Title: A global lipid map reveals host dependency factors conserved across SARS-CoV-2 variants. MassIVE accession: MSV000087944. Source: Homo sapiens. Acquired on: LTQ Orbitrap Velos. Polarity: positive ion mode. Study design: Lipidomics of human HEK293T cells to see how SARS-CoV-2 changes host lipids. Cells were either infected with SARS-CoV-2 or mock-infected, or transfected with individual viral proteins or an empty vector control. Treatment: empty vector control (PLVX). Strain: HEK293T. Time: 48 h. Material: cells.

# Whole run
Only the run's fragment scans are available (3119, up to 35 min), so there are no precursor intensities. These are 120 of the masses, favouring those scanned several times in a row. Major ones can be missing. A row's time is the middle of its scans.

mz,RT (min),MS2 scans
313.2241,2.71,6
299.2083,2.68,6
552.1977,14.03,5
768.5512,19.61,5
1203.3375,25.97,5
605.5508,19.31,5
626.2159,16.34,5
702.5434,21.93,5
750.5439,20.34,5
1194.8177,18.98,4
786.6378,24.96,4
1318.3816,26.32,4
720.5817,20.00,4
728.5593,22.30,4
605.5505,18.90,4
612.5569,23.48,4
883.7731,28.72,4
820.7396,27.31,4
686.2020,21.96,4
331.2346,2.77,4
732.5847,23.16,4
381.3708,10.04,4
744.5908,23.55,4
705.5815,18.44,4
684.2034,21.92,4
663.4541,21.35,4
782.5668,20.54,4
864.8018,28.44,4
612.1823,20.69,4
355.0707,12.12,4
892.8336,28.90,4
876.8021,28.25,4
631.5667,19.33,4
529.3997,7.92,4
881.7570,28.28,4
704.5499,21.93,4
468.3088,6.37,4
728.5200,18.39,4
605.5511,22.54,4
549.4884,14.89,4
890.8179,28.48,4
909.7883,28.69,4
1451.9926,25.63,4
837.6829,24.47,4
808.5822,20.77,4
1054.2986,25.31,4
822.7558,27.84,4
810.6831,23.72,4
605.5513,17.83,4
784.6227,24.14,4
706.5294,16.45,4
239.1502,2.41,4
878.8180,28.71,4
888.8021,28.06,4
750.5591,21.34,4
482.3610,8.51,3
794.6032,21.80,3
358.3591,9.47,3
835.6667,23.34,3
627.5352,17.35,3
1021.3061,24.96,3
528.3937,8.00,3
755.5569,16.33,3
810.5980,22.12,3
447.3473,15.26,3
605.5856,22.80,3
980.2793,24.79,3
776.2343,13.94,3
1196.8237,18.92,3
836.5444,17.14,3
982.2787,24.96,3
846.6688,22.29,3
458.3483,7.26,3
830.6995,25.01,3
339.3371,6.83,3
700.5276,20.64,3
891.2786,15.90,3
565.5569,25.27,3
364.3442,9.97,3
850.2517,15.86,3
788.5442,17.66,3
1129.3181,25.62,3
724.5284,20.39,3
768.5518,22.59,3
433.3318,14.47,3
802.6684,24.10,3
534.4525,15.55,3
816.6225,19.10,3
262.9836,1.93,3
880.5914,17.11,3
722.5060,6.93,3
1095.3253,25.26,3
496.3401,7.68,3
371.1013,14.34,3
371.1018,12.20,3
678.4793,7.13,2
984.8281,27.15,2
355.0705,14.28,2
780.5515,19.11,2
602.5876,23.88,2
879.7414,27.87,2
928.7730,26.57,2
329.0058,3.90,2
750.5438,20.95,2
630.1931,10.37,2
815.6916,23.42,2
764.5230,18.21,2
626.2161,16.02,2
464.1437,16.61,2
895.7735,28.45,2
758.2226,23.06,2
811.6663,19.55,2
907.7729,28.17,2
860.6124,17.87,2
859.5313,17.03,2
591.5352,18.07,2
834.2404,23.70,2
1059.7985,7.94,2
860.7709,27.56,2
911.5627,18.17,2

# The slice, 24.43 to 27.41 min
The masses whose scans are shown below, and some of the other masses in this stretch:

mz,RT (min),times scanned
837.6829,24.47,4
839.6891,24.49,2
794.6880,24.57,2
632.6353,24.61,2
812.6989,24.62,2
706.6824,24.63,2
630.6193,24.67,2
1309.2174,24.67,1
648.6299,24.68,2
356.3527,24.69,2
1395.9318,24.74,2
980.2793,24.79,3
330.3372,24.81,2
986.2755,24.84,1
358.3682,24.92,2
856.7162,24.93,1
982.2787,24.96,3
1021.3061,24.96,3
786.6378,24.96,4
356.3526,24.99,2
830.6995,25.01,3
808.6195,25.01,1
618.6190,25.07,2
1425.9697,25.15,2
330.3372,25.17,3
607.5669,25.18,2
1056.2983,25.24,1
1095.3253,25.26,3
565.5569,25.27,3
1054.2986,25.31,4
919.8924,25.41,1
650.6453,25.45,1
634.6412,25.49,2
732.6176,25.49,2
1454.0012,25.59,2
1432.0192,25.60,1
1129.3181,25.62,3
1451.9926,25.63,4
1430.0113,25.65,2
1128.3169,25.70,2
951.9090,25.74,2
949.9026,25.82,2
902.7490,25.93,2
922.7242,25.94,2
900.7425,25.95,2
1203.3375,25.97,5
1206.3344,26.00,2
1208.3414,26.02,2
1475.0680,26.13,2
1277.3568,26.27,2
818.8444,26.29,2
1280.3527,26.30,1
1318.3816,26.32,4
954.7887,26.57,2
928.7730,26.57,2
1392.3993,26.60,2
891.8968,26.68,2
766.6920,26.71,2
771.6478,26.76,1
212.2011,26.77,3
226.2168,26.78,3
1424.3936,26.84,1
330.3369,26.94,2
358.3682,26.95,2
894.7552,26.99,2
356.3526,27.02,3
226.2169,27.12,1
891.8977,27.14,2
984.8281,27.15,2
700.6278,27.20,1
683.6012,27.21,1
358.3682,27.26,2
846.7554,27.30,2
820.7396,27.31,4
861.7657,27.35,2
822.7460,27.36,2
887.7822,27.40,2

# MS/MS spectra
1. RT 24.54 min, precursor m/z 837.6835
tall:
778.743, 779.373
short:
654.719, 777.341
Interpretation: Tentative composition C47H95N2NaO6P+. A better scan would help confirm this. Some main peaks are unassigned, so the spectrum may be mixed.

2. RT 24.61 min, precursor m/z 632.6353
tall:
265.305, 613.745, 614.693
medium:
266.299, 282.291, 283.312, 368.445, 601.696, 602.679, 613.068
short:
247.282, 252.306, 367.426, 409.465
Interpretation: Tentative composition C42H82NO2+. A better scan would help confirm this. Some main peaks are unassigned, so the spectrum may be mixed.

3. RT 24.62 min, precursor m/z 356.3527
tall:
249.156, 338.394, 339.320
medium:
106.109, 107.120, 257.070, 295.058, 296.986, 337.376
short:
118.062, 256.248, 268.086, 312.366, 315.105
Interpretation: Ion formula C22H46NO2+; adduct and structure open. Some main peaks are unassigned, so the spectrum may be mixed.

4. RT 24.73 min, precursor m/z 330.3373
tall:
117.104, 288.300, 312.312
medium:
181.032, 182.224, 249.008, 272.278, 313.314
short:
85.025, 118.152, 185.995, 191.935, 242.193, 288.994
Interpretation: Tentative composition C20H44NO2+. Some main peaks are unassigned, so the spectrum may be mixed.

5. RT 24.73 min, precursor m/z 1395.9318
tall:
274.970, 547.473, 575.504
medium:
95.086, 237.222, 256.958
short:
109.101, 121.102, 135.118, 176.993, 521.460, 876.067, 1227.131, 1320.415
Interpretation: Likely formula C75H138O17P2 ([M+Na]+, ion C75H138NaO17P2+).

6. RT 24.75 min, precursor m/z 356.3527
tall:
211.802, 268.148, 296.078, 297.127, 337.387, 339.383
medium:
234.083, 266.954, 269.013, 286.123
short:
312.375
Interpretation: Tentative composition C22H46NO2+. Some main peaks are unassigned, so the spectrum may be mixed.

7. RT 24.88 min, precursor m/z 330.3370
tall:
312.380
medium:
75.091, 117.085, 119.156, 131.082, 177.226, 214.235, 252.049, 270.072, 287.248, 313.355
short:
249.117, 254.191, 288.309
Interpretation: Tentative composition C20H44NO2+. Some main peaks are unassigned, so the spectrum may be mixed.

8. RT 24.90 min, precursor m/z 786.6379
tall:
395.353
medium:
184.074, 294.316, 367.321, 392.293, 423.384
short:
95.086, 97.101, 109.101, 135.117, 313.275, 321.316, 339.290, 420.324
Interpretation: A weak lead: PE O-40:2, C45H88NO7P, [M+H]+.
Peaks: 95.086 C7H11+ | 97.101 C7H13+ | 184.074 C5H15NO4P+ | 294.316 C20H40N+ | 313.275 C19H37O3+ | 321.316 C22H41O+ | 367.321 C23H43O3+ | 392.293 C20H43NO4P+ | 395.353 C25H47O3+ | 423.384 C27H51O3+

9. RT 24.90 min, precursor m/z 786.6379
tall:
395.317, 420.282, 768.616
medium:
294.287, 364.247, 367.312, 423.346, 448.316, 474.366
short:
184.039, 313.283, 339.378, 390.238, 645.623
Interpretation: Tentative composition C45H89NO7P+. A better scan would help confirm this.
Peaks: 184.039 C11H6NO2+ | 364.247 C21H34NO4+ | 395.317 C24H43O4+ | 423.346 C26H47O4+

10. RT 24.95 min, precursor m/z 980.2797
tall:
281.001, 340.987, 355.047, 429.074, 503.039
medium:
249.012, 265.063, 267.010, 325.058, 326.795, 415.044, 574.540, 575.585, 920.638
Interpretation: Reads as siloxane background ion. A better scan would help confirm this.

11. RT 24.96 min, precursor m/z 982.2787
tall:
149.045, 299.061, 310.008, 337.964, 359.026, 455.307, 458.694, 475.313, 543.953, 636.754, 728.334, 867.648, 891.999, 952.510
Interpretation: Reads as siloxane background ion. A better scan would help confirm this.

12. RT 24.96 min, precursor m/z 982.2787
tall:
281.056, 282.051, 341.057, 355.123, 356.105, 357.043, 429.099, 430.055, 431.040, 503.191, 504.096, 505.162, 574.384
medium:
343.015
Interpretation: Reads as siloxane background ion. A better scan would help confirm this.

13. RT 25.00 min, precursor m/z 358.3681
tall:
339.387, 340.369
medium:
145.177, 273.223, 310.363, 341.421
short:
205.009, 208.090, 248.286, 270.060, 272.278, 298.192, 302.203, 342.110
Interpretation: Tentative composition C22H48NO2+. Some main peaks are unassigned, so the spectrum may be mixed.

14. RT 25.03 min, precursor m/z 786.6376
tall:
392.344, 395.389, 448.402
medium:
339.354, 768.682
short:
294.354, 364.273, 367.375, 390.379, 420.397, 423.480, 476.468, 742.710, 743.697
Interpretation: A weak lead: PE O-40:2, C45H88NO7P, [M+H]+. A better scan would help confirm this.
Peaks: 395.389 C26H51O2+

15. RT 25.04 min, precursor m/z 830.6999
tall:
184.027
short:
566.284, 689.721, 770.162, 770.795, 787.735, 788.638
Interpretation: Tentative composition C48H97NO7P+. A better scan would help confirm this.

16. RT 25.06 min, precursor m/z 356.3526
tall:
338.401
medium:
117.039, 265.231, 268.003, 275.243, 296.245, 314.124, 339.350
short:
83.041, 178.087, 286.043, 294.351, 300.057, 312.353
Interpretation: Ion formula C22H46NO2+; adduct and structure open. Some main peaks are unassigned, so the spectrum may be mixed.

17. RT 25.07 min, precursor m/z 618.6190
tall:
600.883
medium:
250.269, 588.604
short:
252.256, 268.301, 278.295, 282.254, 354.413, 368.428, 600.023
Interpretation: Tentative composition C41H80NO2+. A better scan would help confirm this. Some main peaks are unassigned, so the spectrum may be mixed.

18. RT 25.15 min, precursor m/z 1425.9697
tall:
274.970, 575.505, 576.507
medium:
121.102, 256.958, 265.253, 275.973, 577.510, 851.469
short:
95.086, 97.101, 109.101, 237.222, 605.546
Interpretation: Tentative composition C77H142NaO17P2+. The selected precursor is its M+2 isotope peak.

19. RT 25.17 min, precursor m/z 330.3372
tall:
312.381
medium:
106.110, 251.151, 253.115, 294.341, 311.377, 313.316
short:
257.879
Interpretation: Tentative composition C20H44NO2+. Some main peaks are unassigned, so the spectrum may be mixed.

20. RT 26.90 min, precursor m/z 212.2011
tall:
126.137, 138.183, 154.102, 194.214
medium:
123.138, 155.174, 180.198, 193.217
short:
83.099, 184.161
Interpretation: Tentative composition C13H26NO+. Some main peaks are unassigned, so the spectrum may be mixed.

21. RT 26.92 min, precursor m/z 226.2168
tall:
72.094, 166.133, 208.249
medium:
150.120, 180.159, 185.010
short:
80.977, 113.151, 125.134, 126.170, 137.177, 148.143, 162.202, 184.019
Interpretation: Tentative composition C14H28NO+. A better scan would help confirm this. Some main peaks are unassigned, so the spectrum may be mixed.

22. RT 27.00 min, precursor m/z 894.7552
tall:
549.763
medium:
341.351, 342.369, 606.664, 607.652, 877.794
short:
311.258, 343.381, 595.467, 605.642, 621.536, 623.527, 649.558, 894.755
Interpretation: Tentative composition C57H100NO6+. Some main peaks are unassigned, so the spectrum may be mixed.

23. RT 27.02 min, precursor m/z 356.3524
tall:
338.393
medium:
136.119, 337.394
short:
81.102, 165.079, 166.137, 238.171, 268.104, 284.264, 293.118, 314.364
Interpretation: Tentative composition C22H46NO2+. Some main peaks are unassigned, so the spectrum may be mixed.

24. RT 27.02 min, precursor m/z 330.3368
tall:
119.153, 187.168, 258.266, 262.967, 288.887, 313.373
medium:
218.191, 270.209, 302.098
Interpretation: Tentative composition C20H44NO2+. Some main peaks are unassigned, so the spectrum may be mixed.

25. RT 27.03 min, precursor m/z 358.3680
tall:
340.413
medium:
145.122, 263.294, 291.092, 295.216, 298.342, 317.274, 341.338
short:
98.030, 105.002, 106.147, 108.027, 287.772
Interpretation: Ion formula C22H48NO2+; adduct and structure open.

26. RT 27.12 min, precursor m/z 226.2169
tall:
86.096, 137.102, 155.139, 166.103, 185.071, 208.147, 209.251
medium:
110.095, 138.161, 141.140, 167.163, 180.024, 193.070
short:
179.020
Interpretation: Tentative composition C14H28NO+. Some main peaks are unassigned, so the spectrum may be mixed.

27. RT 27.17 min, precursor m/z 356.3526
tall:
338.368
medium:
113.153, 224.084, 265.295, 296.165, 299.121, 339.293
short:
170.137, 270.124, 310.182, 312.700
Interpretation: Ion formula C22H46NO2+; adduct and structure open. Some main peaks are unassigned, so the spectrum may be mixed.

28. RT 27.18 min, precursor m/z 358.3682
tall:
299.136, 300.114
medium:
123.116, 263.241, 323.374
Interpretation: Ion formula C22H48NO2+; adduct and structure open.

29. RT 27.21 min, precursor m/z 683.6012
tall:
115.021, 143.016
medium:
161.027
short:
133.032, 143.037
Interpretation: Tentative composition C42H83O4S+.
Peaks: 115.021 C5H7OS+ | 143.016 C6H7O2S+ | 161.027 C6H9O3S+

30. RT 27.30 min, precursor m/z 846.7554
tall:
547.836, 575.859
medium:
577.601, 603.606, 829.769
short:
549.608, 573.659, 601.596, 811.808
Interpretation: Tentative composition C53H100NO6+. Some main peaks are unassigned, so the spectrum may be mixed.

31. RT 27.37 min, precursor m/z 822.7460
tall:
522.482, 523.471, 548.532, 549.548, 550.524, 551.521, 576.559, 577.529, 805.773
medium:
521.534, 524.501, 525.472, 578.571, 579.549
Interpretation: Tentative composition C51H98NO6+. The selected precursor is its M+2 isotope peak.

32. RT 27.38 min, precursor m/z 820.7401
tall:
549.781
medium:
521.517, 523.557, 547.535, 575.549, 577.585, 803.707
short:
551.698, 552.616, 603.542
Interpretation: Ion formula C51H98NO6+; adduct and structure open. A better scan would help confirm this. Some main peaks are unassigned, so the spectrum may be mixed.

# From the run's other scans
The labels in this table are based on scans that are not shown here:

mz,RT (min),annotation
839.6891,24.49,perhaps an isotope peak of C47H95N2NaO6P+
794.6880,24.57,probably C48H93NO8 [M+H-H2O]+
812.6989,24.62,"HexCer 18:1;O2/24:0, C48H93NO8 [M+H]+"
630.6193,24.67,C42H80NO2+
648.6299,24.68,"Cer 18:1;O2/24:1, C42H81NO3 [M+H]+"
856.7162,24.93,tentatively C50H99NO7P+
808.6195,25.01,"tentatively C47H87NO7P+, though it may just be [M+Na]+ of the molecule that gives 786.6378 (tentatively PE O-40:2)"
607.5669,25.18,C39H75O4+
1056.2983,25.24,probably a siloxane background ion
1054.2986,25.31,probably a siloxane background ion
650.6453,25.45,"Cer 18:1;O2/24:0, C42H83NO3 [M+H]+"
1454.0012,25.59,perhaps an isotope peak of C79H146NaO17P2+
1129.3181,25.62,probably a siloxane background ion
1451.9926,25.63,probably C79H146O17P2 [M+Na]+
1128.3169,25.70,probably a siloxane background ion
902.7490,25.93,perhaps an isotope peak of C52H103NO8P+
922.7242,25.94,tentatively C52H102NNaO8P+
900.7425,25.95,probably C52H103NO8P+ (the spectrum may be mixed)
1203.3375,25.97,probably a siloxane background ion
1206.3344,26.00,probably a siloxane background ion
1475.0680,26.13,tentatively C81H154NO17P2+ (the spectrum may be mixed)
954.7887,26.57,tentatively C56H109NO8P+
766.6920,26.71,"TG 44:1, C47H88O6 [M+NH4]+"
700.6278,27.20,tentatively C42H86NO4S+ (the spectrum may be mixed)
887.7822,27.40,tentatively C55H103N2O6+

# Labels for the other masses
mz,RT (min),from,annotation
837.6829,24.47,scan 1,tentatively C47H95N2NaO6P+ (the spectrum may be mixed)
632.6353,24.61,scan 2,tentatively C42H82NO2+ (the spectrum may be mixed)
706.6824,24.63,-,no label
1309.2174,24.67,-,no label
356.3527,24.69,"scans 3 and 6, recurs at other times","probably C22H46NO2+ (the spectrum may be mixed) (perhaps background, or a peak's tail)"
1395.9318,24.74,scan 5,probably C75H138O17P2 [M+Na]+
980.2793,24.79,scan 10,probably a siloxane background ion
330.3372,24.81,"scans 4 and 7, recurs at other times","tentatively C20H44NO2+ (the spectrum may be mixed) (perhaps background, or a peak's tail)"
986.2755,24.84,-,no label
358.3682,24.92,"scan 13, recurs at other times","tentatively C22H48NO2+ (the spectrum may be mixed) (perhaps background, or a peak's tail)"
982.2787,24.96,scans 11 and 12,probably a siloxane background ion
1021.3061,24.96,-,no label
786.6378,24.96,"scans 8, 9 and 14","tentatively PE O-40:2, C45H88NO7P [M+H]+"
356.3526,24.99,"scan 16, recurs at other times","probably C22H46NO2+ (the spectrum may be mixed) (perhaps background, or a peak's tail)"
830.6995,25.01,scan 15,tentatively C48H97NO7P+
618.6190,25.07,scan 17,tentatively C41H80NO2+ (the spectrum may be mixed)
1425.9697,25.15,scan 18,perhaps an isotope peak of C77H142NaO17P2+
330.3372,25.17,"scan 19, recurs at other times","tentatively C20H44NO2+ (the spectrum may be mixed) (perhaps background, or a peak's tail)"
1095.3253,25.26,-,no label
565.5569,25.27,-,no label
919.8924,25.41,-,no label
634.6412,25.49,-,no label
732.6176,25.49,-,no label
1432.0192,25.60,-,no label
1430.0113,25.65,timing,probably [M+H]+ of the molecule that gives 1451.9926 (C79H146O17P2)
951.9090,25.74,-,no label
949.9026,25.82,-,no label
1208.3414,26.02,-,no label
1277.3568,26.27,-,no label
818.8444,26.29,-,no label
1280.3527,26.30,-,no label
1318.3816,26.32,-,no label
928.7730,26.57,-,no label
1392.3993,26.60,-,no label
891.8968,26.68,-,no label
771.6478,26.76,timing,probably [M+Na]+ of the molecule that gives 766.6920 (TG 44:1)
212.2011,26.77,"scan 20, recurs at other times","tentatively C13H26NO+ (the spectrum may be mixed) (perhaps background, or a peak's tail)"
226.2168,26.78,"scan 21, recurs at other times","tentatively C14H28NO+ (the spectrum may be mixed) (perhaps background, or a peak's tail)"
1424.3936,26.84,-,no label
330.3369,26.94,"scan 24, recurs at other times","tentatively C20H44NO2+ (the spectrum may be mixed) (perhaps background, or a peak's tail)"
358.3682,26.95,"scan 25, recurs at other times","probably C22H48NO2+ (perhaps background, or a peak's tail)"
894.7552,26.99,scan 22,tentatively C57H100NO6+ (the spectrum may be mixed)
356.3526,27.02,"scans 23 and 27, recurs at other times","tentatively C22H46NO2+ (the spectrum may be mixed) (perhaps background, or a peak's tail)"
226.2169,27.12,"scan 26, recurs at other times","tentatively C14H28NO+ (the spectrum may be mixed) (perhaps background, or a peak's tail)"
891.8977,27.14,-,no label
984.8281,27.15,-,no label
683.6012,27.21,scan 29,tentatively C42H83O4S+
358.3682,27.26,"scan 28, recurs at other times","probably C22H48NO2+ (perhaps background, or a peak's tail)"
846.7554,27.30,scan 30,tentatively C53H100NO6+ (the spectrum may be mixed)
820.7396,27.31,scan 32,probably C51H98NO6+ (the spectrum may be mixed)
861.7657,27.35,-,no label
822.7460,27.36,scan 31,perhaps an isotope peak of C51H98NO6+

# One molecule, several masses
- At 25.63 min, 2 masses probably come from one molecule, C79H146O17P2: 1451.9926 [M+Na]+ and 1430.0113 [M+H]+.
- At 26.71 min, 2 masses probably come from one molecule, TG 44:1 (C47H88O6): 766.6920 [M+NH4]+ and 771.6478 [M+Na]+.